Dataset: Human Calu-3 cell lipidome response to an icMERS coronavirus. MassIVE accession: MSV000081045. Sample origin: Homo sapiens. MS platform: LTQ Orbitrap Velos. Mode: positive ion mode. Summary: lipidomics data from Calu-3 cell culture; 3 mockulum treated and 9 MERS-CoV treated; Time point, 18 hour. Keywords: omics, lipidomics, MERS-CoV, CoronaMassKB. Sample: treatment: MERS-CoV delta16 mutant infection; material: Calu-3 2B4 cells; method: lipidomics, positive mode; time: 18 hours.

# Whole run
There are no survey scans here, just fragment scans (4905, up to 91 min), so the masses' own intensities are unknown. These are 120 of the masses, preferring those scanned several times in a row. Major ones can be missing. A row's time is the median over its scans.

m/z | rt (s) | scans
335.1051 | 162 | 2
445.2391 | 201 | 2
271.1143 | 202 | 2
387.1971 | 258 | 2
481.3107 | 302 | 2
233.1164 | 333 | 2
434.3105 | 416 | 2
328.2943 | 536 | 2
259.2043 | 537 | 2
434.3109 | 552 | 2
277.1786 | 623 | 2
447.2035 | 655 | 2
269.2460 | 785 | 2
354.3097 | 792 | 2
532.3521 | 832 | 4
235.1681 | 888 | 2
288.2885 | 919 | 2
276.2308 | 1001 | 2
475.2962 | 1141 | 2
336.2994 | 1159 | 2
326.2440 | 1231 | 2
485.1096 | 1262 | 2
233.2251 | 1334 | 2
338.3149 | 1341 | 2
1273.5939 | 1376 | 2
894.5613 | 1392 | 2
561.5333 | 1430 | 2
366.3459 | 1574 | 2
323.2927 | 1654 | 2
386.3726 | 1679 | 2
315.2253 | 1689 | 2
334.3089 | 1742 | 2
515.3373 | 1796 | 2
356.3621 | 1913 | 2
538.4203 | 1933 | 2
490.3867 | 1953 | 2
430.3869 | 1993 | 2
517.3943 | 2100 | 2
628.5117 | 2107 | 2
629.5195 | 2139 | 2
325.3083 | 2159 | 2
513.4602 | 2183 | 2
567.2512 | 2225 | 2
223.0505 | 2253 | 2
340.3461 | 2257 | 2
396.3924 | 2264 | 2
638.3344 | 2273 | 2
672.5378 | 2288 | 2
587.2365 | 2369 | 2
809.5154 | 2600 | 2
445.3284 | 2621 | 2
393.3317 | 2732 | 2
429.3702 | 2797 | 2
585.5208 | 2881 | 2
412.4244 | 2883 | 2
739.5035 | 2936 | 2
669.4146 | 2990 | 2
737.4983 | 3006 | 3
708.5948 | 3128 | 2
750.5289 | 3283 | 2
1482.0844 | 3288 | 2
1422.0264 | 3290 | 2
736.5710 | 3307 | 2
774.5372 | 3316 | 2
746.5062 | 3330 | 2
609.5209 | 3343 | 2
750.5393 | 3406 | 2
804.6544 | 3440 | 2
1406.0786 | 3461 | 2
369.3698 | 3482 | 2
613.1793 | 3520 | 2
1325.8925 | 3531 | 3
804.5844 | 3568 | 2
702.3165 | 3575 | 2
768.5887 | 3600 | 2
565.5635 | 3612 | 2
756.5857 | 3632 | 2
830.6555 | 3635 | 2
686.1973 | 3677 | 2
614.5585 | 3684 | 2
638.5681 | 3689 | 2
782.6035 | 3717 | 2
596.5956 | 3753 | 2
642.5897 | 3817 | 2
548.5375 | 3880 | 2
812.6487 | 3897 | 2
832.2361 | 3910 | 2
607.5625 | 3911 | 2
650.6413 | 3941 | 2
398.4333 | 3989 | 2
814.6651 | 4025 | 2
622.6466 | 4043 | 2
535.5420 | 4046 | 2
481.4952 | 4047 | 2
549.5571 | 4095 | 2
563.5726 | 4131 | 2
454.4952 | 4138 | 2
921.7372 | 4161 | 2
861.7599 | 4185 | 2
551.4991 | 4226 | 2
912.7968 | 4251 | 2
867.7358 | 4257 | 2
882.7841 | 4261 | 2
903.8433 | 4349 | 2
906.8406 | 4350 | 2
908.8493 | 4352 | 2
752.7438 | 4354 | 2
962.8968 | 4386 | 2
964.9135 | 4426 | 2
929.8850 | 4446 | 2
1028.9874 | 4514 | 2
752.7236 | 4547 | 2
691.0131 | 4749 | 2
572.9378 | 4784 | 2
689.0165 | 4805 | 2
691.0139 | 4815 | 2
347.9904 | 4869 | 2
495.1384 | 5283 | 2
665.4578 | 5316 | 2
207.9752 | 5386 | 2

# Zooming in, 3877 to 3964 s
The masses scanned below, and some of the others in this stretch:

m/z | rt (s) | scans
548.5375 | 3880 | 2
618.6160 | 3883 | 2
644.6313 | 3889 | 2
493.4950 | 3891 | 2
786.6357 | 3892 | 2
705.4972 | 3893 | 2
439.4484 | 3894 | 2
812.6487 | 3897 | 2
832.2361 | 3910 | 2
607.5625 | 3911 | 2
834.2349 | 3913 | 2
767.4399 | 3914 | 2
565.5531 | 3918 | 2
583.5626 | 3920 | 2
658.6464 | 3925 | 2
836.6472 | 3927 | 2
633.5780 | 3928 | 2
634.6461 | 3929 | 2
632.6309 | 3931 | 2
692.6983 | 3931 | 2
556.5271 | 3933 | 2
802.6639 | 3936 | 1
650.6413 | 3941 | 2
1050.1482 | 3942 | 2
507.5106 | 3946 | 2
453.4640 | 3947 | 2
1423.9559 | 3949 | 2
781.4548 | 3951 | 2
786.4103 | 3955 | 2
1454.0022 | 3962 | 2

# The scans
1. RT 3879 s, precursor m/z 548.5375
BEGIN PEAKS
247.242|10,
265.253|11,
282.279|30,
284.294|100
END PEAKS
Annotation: Ion formula C36H70NO2+; adduct and structure open. (p = 1.00) Likely class: Fatty Acyls.

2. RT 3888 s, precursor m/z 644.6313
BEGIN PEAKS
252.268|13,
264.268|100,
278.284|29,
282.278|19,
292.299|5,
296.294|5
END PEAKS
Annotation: Peaks explained: 282.278 C18H36NO+, 278.284 C19H36N+, 264.268 C18H34N+. Cer 18:1;O2/25:1, C43H83NO3, [M+H-H2O]+; ceramide by its class-specific fragments.

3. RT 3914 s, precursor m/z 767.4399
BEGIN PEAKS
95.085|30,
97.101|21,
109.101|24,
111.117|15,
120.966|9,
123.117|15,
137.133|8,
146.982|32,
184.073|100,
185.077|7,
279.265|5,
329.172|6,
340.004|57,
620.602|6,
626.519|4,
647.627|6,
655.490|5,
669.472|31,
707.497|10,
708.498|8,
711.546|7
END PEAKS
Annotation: Low-mass fragments fit 123.117 C9H15+, 111.117 C8H15+, 109.101 C8H13+, 97.101 C7H13+, 95.085 C7H11+. Formula: undetermined. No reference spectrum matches.

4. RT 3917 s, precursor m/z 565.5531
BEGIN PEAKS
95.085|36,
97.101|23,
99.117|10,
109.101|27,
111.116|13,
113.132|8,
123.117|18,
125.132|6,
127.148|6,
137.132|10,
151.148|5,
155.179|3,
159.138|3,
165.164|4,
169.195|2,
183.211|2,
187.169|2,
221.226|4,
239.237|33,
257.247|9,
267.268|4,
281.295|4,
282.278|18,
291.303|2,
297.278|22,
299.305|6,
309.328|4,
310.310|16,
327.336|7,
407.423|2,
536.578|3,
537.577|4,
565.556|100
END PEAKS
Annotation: Best ion formula, uncertain: C37H73O3+. This ion alone may not settle the call. (p = 0.52)

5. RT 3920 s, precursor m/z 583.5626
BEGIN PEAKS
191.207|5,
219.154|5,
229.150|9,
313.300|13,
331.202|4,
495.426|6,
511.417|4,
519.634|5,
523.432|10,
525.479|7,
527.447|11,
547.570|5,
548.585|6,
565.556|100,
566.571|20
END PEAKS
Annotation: Ion formula C37H75O4+; adduct and structure open. (p = 0.97)

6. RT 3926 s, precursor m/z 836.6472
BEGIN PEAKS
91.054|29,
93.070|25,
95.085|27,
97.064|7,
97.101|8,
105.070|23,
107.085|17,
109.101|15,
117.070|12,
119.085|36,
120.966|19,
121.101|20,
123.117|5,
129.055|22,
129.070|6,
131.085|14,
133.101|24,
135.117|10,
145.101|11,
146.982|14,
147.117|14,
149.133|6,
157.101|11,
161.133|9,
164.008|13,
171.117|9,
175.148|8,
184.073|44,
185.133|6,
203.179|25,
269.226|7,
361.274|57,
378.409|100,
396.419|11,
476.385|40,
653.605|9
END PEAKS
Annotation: Fragment formulas: 476.385 C26H55NO4P+, 378.409 C26H52N+, 361.274 C23H37O3+, 184.073 C5H15NO4P+, 119.085 C9H11+, 91.054 C7H7+. Ion formula C49H91NO7P+; adduct and structure open. (p = 0.98) Likely class: Glycerophospholipids.

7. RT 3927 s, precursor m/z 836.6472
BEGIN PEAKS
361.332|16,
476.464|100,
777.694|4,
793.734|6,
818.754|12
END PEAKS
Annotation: Ion formula C49H91NO7P+; adduct and structure open. This scan alone may not settle the call.

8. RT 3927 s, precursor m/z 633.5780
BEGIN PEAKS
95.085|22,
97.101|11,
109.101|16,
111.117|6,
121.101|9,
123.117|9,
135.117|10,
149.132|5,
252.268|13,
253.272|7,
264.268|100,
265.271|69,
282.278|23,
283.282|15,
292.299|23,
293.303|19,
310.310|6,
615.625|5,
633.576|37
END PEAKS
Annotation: Best ion formula, uncertain: C41H77O4+. This scan alone may not settle the call. Much of the strong signal is not assigned to this ion.

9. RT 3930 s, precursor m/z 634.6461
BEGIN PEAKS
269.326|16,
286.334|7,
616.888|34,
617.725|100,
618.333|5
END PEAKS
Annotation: Ion formula C42H84NO2+; adduct and structure open. This scan alone may not settle the call. Much of the strong signal is not assigned to this ion.

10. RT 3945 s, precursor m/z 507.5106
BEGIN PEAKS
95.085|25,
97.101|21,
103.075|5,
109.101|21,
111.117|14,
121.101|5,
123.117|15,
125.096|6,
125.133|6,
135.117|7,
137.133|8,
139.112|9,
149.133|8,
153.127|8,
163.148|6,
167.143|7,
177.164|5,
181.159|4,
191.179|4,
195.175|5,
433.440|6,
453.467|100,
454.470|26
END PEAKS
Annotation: Peaks explained: 453.467 C30H61O2+, 95.085 C7H11+. Best ion formula, uncertain: C34H67O2+. (p = 0.52)

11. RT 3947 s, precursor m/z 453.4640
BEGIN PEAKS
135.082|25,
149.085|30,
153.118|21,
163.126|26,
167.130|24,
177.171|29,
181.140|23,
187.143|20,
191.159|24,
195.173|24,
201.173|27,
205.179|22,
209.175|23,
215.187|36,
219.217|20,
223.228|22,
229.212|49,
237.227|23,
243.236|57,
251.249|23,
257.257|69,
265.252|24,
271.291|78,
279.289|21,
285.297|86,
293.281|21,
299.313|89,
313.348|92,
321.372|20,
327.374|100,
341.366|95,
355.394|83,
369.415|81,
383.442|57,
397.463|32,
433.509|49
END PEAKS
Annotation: Assigned ions: 355.394 C24H51O+, 195.173 C13H23O+. Best ion formula, uncertain: C30H61O2+. Much of the strong signal is not assigned to this ion.

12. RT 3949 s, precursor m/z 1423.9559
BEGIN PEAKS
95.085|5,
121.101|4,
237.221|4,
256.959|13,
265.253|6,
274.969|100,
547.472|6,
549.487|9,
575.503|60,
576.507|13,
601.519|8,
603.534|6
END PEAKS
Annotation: Tentatively the lipid CL 68:4 (C77H142O17P2, [M+Na]+). (p = 0.52)

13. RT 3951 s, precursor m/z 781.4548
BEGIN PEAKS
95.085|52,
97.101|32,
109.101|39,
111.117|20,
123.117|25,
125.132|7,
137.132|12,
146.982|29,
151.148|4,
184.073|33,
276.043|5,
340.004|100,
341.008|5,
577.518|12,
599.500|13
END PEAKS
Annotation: Low-mass fragments fit 123.117 C9H15+, 111.117 C8H15+, 109.101 C8H13+, 97.101 C7H13+, 95.085 C7H11+. Formula: undetermined. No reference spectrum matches.

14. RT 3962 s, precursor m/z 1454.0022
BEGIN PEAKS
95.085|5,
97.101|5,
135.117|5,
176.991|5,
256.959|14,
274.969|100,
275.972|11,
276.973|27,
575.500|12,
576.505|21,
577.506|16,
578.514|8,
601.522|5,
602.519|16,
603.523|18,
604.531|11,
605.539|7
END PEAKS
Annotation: Best ion formula, uncertain: C81H147O17P2+. This ion alone may not settle the call.

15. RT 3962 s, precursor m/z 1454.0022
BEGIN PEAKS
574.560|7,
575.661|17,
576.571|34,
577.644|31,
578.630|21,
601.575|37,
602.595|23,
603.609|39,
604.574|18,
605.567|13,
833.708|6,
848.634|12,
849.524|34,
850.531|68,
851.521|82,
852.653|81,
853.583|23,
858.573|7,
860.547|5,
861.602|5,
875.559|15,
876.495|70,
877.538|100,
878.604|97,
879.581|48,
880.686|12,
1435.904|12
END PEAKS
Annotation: Best ion formula, uncertain: C81H147O17P2+. This ion alone may not settle the call. Much of the strong signal is not assigned to this ion.

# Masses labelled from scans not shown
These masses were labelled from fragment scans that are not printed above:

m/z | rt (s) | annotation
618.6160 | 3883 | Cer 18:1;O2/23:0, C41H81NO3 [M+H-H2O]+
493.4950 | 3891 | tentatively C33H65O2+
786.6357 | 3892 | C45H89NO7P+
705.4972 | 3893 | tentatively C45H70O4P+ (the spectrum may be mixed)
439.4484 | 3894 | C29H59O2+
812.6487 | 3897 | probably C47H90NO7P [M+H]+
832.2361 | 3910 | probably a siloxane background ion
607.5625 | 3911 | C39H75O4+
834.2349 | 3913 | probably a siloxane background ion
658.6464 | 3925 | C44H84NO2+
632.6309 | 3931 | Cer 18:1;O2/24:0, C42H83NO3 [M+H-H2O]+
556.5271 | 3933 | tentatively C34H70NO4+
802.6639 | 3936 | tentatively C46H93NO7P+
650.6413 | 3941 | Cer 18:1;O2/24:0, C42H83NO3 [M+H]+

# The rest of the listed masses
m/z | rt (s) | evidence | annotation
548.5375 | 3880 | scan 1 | C36H70NO2+
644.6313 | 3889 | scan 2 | Cer 18:1;O2/25:1, C43H83NO3 [M+H-H2O]+
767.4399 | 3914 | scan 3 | unlabelled
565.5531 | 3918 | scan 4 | tentatively C37H73O3+
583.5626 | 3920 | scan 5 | C37H75O4+
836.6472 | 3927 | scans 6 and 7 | C49H91NO7P+
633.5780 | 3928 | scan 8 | tentatively C41H77O4+ (the spectrum may be mixed)
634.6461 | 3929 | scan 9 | probably C42H84NO2+ (the spectrum may be mixed)
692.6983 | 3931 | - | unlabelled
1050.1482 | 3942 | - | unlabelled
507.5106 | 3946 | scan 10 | tentatively C34H67O2+
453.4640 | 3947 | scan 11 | tentatively C30H61O2+ (the spectrum may be mixed)
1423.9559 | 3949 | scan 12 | tentatively CL 68:4, C77H142O17P2 [M+Na]+
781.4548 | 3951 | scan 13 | unlabelled
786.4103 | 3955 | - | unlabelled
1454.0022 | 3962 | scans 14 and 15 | tentatively C81H147O17P2+